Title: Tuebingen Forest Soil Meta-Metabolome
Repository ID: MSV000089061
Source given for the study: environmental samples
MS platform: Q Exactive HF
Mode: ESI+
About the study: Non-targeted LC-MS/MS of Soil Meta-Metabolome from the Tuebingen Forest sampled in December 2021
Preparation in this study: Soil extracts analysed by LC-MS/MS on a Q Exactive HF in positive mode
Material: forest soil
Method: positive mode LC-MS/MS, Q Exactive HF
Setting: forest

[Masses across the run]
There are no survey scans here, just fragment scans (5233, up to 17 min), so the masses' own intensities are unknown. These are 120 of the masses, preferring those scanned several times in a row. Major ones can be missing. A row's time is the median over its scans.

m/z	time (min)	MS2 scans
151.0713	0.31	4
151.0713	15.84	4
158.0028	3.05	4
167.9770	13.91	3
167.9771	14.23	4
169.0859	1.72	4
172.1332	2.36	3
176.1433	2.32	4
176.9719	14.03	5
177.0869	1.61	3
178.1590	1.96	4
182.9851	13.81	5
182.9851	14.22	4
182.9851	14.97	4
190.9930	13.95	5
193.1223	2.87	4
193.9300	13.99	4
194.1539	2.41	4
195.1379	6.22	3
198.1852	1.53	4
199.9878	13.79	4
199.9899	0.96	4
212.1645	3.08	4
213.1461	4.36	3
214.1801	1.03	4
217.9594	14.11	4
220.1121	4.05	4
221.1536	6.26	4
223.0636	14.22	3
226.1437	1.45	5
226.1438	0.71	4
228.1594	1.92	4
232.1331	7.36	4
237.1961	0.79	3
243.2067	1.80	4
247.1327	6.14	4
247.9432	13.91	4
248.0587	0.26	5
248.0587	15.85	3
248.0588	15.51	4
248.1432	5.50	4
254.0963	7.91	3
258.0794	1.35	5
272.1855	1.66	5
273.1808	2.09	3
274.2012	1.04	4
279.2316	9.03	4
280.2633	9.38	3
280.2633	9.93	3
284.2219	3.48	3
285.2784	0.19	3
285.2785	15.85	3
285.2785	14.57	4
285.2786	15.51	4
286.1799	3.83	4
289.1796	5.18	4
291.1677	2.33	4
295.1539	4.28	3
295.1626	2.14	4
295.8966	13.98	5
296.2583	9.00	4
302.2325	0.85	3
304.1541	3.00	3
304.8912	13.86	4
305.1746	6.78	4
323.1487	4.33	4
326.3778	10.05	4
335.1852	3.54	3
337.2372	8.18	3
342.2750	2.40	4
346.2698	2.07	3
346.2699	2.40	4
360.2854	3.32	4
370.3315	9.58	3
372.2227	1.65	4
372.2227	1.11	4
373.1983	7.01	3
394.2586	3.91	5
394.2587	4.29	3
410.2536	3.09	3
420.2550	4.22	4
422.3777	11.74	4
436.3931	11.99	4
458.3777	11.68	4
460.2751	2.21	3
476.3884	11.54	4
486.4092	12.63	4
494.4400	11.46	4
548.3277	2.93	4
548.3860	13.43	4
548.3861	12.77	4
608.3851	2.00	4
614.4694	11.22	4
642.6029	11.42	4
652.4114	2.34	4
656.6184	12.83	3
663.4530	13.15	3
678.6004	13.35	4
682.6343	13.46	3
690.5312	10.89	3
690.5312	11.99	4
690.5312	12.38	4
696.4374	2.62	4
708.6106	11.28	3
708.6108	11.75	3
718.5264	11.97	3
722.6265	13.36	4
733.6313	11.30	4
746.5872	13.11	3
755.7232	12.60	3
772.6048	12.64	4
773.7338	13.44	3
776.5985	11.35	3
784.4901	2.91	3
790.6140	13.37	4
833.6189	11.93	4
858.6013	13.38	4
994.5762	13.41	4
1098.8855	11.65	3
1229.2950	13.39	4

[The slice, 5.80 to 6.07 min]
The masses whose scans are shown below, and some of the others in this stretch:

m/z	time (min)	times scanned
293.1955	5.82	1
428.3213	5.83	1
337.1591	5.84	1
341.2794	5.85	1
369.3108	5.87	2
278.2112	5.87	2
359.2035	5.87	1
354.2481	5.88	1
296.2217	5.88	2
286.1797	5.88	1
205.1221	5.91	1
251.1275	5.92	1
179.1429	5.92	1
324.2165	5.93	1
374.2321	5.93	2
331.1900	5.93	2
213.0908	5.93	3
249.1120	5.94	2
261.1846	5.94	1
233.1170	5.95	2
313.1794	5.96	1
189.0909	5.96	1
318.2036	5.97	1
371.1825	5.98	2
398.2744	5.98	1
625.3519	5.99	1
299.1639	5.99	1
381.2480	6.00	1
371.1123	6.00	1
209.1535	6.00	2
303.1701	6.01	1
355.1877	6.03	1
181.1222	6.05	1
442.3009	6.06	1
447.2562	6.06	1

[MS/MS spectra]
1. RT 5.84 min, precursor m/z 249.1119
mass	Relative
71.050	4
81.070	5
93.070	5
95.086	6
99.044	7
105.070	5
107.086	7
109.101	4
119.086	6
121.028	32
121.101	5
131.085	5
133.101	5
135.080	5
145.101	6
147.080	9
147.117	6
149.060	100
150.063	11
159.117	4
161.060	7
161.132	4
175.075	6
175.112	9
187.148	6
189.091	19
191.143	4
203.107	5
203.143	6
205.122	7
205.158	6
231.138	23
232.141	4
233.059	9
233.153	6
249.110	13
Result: Composition C14H17O4+; not identified further.
Peak assignments: m/z 71.050 C4H7O+ | m/z 81.070 C6H9+ | m/z 93.070 C7H9+ | m/z 95.086 C7H11+ | m/z 99.044 C5H7O2+ | m/z 105.070 C8H9+ | m/z 107.086 C8H11+ | m/z 119.086 C9H11+ | m/z 121.028 C7H5O2+ | m/z 135.080 C9H11O+ | m/z 147.080 C10H11O+ | m/z 149.060 C9H9O2+ | m/z 161.060 C10H9O2+ | m/z 175.075 C11H11O2+ | m/z 175.112 C12H15O+ | m/z 189.091 C12H13O2+ | m/z 203.107 C13H15O2+ | m/z 205.122 C13H17O2+ | m/z 249.110 C14H17O4+ precursor

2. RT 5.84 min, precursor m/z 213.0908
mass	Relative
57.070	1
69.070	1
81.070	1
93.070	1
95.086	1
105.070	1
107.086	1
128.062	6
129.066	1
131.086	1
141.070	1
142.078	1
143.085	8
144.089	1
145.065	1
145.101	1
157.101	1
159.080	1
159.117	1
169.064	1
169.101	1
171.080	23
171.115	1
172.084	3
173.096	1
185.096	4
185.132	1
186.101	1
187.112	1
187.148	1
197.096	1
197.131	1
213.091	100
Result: C14H13O2+; most likely C14H12O2 as [M+H]+. No structure assigned.
Peak assignments: m/z 128.062 C10H8+• | m/z 141.070 C11H9+ | m/z 143.085 C11H11+ | m/z 157.101 C12H13+ | m/z 159.080 C11H11O+ | m/z 169.064 C12H9O+ | m/z 171.080 C12H11O+ | m/z 185.096 C13H13O+ | m/z 213.091 C14H13O2+ precursor
Structure candidates for C14H12O2 [M+H]+, most likely first: 0.18 7-Acetyl-4-methylazulene-1-carbaldehyde, CC(=O)c1ccc(C)c2ccc(C=O)c-2c1 | 0.82 none of these

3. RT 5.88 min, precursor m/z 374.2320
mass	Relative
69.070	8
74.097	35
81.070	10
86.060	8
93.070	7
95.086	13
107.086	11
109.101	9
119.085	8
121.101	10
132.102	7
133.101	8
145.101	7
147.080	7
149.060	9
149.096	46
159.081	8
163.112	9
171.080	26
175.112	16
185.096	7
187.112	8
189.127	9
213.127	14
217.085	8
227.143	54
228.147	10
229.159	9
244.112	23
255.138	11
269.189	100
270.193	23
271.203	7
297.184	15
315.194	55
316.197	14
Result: Composition C22H32NO4+; not identified further.

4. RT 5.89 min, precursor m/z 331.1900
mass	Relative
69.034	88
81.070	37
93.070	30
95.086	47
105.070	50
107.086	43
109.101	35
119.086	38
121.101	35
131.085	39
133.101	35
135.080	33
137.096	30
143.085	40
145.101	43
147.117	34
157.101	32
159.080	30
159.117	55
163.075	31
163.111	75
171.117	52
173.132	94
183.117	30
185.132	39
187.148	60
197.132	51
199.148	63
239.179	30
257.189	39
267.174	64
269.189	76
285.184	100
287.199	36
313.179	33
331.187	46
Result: Composition C20H27O4+; not identified further.
Peak assignments: m/z 69.034 C4H5O+ | m/z 81.070 C6H9+ | m/z 93.070 C7H9+ | m/z 95.086 C7H11+ | m/z 105.070 C8H9+ | m/z 107.086 C8H11+ | m/z 109.101 C8H13+ | m/z 119.086 C9H11+ | m/z 135.080 C9H11O+ | m/z 137.096 C9H13O+ | m/z 143.085 C11H11+ | m/z 157.101 C12H13+ | m/z 159.080 C11H11O+ | m/z 163.075 C10H11O2+ | m/z 163.111 C11H15O+ | m/z 171.117 C13H15+ | m/z 173.132 C13H17+ | m/z 183.117 C14H15+ | m/z 185.132 C14H17+ | m/z 187.148 C14H19+ | m/z 197.132 C15H17+ | m/z 199.148 C15H19+ | m/z 239.179 C18H23+ | m/z 267.174 C19H23O+ | m/z 331.187 C20H27O4+ precursor

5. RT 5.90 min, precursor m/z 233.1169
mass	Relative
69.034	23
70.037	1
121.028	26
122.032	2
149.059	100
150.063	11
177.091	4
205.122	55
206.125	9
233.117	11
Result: Composition C14H17O3+; not identified further. Likely class: Organooxygen compounds.
Peak assignments: m/z 69.034 C4H5O+ | m/z 121.028 C7H5O2+ | m/z 149.059 C9H9O2+ | m/z 205.122 C13H17O2+ | m/z 233.117 C14H17O3+ precursor

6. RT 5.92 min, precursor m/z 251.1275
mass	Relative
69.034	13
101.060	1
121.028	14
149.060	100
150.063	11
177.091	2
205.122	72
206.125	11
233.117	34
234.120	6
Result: C14H19O4+; most likely C14H18O4 as [M+H]+. No structure assigned. Likely class: Organooxygen compounds.
Peak assignments: m/z 69.034 C4H5O+ | m/z 121.028 C7H5O2+ | m/z 149.060 C9H9O2+ | m/z 205.122 C13H17O2+ | m/z 233.117 C14H17O3+
Structure candidates for C14H18O4 [M+H]+, most likely first: 0.22 5-(4-ethoxyphenyl)-3-methyl-5-oxopentanoic acid, CCOc1ccc(C(=O)CC(C)CC(=O)O)cc1 | 0.17 6-(4-ethoxyphenyl)-6-oxohexanoic acid, CCOc1ccc(C(=O)CCCCC(=O)O)cc1 | 0.61 none of these

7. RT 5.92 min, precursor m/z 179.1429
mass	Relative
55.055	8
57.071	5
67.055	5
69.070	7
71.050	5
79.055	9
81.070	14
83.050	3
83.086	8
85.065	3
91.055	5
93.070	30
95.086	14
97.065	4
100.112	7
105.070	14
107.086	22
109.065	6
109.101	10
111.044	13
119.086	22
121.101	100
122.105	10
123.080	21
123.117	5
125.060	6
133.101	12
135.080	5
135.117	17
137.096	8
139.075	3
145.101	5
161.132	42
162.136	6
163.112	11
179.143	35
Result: C12H19O+; most likely C12H18O as [M+H]+. No structure assigned.
Peak assignments: m/z 55.055 C4H7+ | m/z 57.071 C4H9+ | m/z 67.055 C5H7+ | m/z 69.070 C5H9+ | m/z 71.050 C4H7O+ | m/z 79.055 C6H7+ | m/z 81.070 C6H9+ | m/z 83.086 C6H11+ | m/z 91.055 C7H7+ | m/z 93.070 C7H9+ | m/z 95.086 C7H11+ | m/z 105.070 C8H9+ | m/z 107.086 C8H11+ | m/z 109.065 C7H9O+ | m/z 109.101 C8H13+ | m/z 119.086 C9H11+ | m/z 123.080 C8H11O+ | m/z 123.117 C9H15+ | m/z 135.080 C9H11O+ | m/z 135.117 C10H15+ | m/z 137.096 C9H13O+ | m/z 161.132 C12H17+ | m/z 163.112 C11H15O+ | m/z 179.143 C12H19O+ precursor

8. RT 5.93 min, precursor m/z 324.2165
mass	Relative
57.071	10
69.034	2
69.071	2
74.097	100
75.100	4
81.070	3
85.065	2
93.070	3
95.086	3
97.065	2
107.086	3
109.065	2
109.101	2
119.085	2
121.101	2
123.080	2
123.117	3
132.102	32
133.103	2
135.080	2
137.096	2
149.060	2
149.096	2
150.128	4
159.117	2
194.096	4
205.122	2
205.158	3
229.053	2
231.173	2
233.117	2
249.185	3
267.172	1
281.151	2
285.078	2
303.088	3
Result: Composition C18H30NO4+; not identified further. Another ion of the same compound would help confirm this.
Peak assignments: m/z 57.071 C4H9+

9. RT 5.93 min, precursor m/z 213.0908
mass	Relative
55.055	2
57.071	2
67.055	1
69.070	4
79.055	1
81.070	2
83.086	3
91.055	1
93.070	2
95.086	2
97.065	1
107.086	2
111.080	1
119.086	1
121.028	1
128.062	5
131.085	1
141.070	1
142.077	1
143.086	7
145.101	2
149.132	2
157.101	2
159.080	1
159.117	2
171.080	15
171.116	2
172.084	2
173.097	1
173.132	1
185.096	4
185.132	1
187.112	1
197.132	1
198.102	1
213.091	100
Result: Composition C14H13O2+; not identified further.
Peak assignments: m/z 55.055 C4H7+ | m/z 67.055 C5H7+ | m/z 79.055 C6H7+ | m/z 81.070 C6H9+ | m/z 91.055 C7H7+ | m/z 93.070 C7H9+ | m/z 97.065 C6H9O+ | m/z 121.028 C7H5O2+ | m/z 128.062 C10H8+• | m/z 141.070 C11H9+ | m/z 143.086 C11H11+ | m/z 157.101 C12H13+ | m/z 159.080 C11H11O+ | m/z 171.080 C12H11O+ | m/z 185.096 C13H13O+ | m/z 213.091 C14H13O2+ precursor

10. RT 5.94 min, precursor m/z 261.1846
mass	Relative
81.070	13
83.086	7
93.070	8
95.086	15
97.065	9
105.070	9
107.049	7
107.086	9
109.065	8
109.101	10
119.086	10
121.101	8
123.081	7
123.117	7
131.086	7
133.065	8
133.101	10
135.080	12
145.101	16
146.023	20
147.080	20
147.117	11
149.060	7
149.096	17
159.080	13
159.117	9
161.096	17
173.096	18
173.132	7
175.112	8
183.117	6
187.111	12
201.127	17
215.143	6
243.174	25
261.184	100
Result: C17H25O2+; most likely C17H24O2 as [M+H]+. No structure assigned.
Peak assignments: m/z 81.070 C6H9+ | m/z 83.086 C6H11+ | m/z 93.070 C7H9+ | m/z 95.086 C7H11+ | m/z 97.065 C6H9O+ | m/z 105.070 C8H9+ | m/z 107.049 C7H7O+ | m/z 107.086 C8H11+ | m/z 109.065 C7H9O+ | m/z 109.101 C8H13+ | m/z 119.086 C9H11+ | m/z 123.081 C8H11O+ | m/z 123.117 C9H15+ | m/z 133.065 C9H9O+ | m/z 135.080 C9H11O+ | m/z 147.080 C10H11O+ | m/z 149.060 C9H9O2+ | m/z 149.096 C10H13O+ | m/z 159.080 C11H11O+ | m/z 161.096 C11H13O+ | m/z 173.096 C12H13O+ | m/z 173.132 C13H17+ | m/z 175.112 C12H15O+ | m/z 183.117 C14H15+ | m/z 187.111 C13H15O+ | m/z 201.127 C14H17O+ | m/z 215.143 C15H19O+ | m/z 243.174 C17H23O+ | m/z 261.184 C17H25O2+ precursor

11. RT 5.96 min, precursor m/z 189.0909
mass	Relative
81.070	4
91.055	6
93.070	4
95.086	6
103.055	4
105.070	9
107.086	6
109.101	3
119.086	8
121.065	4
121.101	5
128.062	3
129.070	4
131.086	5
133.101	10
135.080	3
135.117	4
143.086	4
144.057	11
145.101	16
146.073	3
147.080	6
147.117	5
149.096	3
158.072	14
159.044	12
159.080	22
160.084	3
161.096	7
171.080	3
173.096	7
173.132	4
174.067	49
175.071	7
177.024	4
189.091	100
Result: Composition C12H13O2+; not identified further.
Peak assignments: m/z 81.070 C6H9+ | m/z 91.055 C7H7+ | m/z 93.070 C7H9+ | m/z 103.055 C8H7+ | m/z 105.070 C8H9+ | m/z 107.086 C8H11+ | m/z 119.086 C9H11+ | m/z 121.065 C8H9O+ | m/z 129.070 C10H9+ | m/z 135.080 C9H11O+ | m/z 143.086 C11H11+ | m/z 144.057 C10H8O+• | m/z 147.080 C10H11O+ | m/z 158.072 C11H10O+• | m/z 159.044 C10H7O2+ | m/z 159.080 C11H11O+ | m/z 161.096 C11H13O+ | m/z 171.080 C12H11O+ | m/z 174.067 C11H10O2+• | m/z 189.091 C12H13O2+ precursor

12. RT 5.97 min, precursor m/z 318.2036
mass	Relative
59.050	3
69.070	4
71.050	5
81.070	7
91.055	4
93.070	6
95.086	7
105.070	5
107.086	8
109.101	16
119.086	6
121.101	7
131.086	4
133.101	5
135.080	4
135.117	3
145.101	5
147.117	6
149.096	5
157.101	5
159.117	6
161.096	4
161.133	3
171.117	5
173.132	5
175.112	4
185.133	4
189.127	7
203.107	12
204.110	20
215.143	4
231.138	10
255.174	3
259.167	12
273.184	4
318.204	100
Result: Ion formula probably C17H29NNaO3+. Another ion of the same compound would help confirm this.
Peak assignments: m/z 59.050 C3H7O+ | m/z 69.070 C5H9+ | m/z 71.050 C4H7O+ | m/z 81.070 C6H9+ | m/z 91.055 C7H7+ | m/z 93.070 C7H9+ | m/z 95.086 C7H11+ | m/z 105.070 C8H9+ | m/z 107.086 C8H11+ | m/z 109.101 C8H13+ | m/z 119.086 C9H11+ | m/z 135.080 C9H11O+ | m/z 135.117 C10H15+ | m/z 149.096 C10H13O+ | m/z 157.101 C12H13+ | m/z 161.096 C11H13O+ | m/z 161.133 C12H17+ | m/z 171.117 C13H15+ | m/z 173.132 C13H17+ | m/z 175.112 C12H15O+ | m/z 185.133 C14H17+ | m/z 189.127 C13H17O+ | m/z 215.143 C15H19O+ | m/z 231.138 C15H19O2+ | m/z 259.167 C15H24NaO2+ | m/z 318.204 C17H29NNaO3+ precursor

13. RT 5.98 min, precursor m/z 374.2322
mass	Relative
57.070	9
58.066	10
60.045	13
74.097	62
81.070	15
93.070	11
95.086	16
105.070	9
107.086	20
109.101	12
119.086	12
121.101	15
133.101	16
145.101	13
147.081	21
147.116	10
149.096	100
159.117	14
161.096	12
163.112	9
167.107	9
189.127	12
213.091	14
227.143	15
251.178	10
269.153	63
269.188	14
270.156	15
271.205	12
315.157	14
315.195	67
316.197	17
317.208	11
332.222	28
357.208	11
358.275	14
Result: Ion formula probably C22H32NO4+.
Peak assignments: m/z 57.070 C4H9+ | m/z 58.066 C3H8N+ | m/z 60.045 C2H6NO+ | m/z 74.097 C4H12N+ | m/z 81.070 C6H9+ | m/z 93.070 C7H9+ | m/z 95.086 C7H11+ | m/z 105.070 C8H9+ | m/z 107.086 C8H11+ | m/z 109.101 C8H13+ | m/z 119.086 C9H11+ | m/z 147.081 C10H11O+ | m/z 149.096 C10H13O+ | m/z 161.096 C11H13O+ | m/z 163.112 C11H15O+ | m/z 167.107 C10H15O2+ | m/z 189.127 C13H17O+ | m/z 213.091 C14H13O2+ | m/z 227.143 C16H19O+ | m/z 332.222 C20H30NO3+

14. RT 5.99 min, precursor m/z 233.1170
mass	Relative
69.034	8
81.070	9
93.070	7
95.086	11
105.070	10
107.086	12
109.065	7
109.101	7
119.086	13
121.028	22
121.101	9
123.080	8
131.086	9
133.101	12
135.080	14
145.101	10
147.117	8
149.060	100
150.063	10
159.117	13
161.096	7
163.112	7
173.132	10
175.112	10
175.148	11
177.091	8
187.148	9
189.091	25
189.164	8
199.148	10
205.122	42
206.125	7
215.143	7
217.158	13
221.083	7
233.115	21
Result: Appears at about the same time as scan 6, and together they fit one molecule, C14H18O4, as [M+H]+ there and [M+H-H2O]+ here. The ion is then C14H17O3+.
Peak assignments: m/z 69.034 C4H5O+ | m/z 81.070 C6H9+ | m/z 93.070 C7H9+ | m/z 95.086 C7H11+ | m/z 105.070 C8H9+ | m/z 107.086 C8H11+ | m/z 109.065 C7H9O+ | m/z 109.101 C8H13+ | m/z 119.086 C9H11+ | m/z 121.028 C7H5O2+ | m/z 123.080 C8H11O+ | m/z 135.080 C9H11O+ | m/z 149.060 C9H9O2+ | m/z 161.096 C11H13O+ | m/z 163.112 C11H15O+ | m/z 175.112 C12H15O+ | m/z 177.091 C11H13O2+ | m/z 189.091 C12H13O2+ | m/z 205.122 C13H17O2+
Structure candidates for C14H18O4 [M+H-H2O]+, most likely first: 0.19 5-(4-ethoxyphenyl)-3-methyl-5-oxopentanoic acid, CCOc1ccc(C(=O)CC(C)CC(=O)O)cc1 | 0.05 6-(4-ethoxyphenyl)-6-oxohexanoic acid, CCOc1ccc(C(=O)CCCCC(=O)O)cc1 | 0.76 none of these

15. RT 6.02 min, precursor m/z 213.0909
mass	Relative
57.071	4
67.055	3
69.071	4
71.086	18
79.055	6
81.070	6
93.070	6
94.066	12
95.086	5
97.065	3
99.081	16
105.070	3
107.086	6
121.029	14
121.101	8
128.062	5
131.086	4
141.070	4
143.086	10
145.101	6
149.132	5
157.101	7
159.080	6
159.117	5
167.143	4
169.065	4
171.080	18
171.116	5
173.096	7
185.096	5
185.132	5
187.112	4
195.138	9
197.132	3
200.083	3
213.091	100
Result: Composition C14H13O2+; not identified further.

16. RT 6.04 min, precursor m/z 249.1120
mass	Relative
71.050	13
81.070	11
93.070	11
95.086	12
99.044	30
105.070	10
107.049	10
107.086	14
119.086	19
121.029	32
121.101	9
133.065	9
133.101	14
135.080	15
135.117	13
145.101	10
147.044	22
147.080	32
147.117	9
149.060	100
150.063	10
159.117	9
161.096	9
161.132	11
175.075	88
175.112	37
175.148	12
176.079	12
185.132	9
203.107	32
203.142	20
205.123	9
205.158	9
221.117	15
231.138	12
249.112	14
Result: Composition C14H17O4+; not identified further.
Peak assignments: m/z 71.050 C4H7O+ | m/z 81.070 C6H9+ | m/z 93.070 C7H9+ | m/z 95.086 C7H11+ | m/z 99.044 C5H7O2+ | m/z 105.070 C8H9+ | m/z 107.049 C7H7O+ | m/z 107.086 C8H11+ | m/z 119.086 C9H11+ | m/z 121.029 C7H5O2+ | m/z 133.065 C9H9O+ | m/z 135.080 C9H11O+ | m/z 135.117 C10H15+ | m/z 147.044 C9H7O2+ | m/z 147.080 C10H11O+ | m/z 149.060 C9H9O2+ | m/z 161.096 C11H13O+ | m/z 161.132 C12H17+ | m/z 175.075 C11H11O2+ | m/z 175.112 C12H15O+ | m/z 203.107 C13H15O2+ | m/z 205.123 C13H17O2+ | m/z 221.117 C13H17O3+ | m/z 249.112 C14H17O4+ precursor

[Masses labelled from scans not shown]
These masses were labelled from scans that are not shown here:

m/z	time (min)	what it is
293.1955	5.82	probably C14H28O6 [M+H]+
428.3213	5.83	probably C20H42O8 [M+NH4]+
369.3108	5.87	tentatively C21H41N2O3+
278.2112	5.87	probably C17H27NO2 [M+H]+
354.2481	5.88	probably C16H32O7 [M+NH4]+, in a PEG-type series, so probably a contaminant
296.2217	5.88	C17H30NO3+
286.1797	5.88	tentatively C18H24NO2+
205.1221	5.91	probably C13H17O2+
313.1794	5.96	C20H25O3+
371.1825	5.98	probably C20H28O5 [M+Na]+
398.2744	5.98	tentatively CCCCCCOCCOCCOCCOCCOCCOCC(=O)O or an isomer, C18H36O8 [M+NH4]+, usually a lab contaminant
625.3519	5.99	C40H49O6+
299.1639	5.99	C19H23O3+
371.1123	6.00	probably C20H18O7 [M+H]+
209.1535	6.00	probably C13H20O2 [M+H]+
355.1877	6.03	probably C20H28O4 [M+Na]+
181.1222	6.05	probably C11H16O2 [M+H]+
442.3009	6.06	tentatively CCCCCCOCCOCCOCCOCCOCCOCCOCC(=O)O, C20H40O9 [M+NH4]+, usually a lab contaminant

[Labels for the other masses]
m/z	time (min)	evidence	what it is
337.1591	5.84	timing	probably [M+2Na-H]+ of the molecule that gives 293.1955 (C14H28O6)
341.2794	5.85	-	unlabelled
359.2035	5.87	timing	probably [M+Na]+ of the molecule that gives 354.2481 (C16H32O7), in a PEG-type series, so probably a contaminant
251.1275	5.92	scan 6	probably C14H18O4 [M+H]+
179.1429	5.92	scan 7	probably C12H18O [M+H]+
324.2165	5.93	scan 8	probably C18H30NO4+
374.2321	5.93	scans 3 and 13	probably C22H32NO4+
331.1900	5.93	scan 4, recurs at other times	C20H27O4+ (perhaps background, or a peak's tail)
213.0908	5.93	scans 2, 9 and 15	probably C14H12O2 [M+H]+
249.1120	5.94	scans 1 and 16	C14H17O4+
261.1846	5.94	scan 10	probably C17H24O2 [M+H]+
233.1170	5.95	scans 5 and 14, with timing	probably [M+H-H2O]+ of the molecule that gives 251.1275 (C14H18O4)
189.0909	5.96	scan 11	C12H13O2+
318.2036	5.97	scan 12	tentatively C17H29NNaO3+
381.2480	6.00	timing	probably [M+H]+ of the molecule that gives 398.2744 (tentatively CCCCCCOCCOCCOCCOCCOCCOCC(=O)O or an isomer), usually a lab contaminant
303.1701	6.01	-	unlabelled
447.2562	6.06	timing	probably [M+Na]+ of the molecule that gives 442.3009 (tentatively CCCCCCOCCOCCOCCOCCOCCOCCOCC(=O)O), usually a lab contaminant

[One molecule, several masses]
- At 5.82 min, 2 masses probably come from one molecule, C14H28O6: 293.1955 [M+H]+ and 337.1591 [M+2Na-H]+.
- At 5.88 min, 2 masses probably come from one molecule, C16H32O7, in a PEG-type series, so probably a contaminant: 354.2481 [M+NH4]+ and 359.2035 [M+Na]+.
- At 5.92 min, 2 masses probably come from one molecule, C14H18O4: 251.1275 [M+H]+ and 233.1170 [M+H-H2O]+.
- At 5.98 min, 2 masses probably come from one molecule, tentatively CCCCCCOCCOCCOCCOCCOCCOCC(=O)O or an isomer (C18H36O8), usually a lab contaminant: 398.2744 [M+NH4]+ and 381.2480 [M+H]+.
- At 6.06 min, 2 masses probably come from one molecule, tentatively CCCCCCOCCOCCOCCOCCOCCOCCOCC(=O)O (C20H40O9), usually a lab contaminant: 442.3009 [M+NH4]+ and 447.2562 [M+Na]+.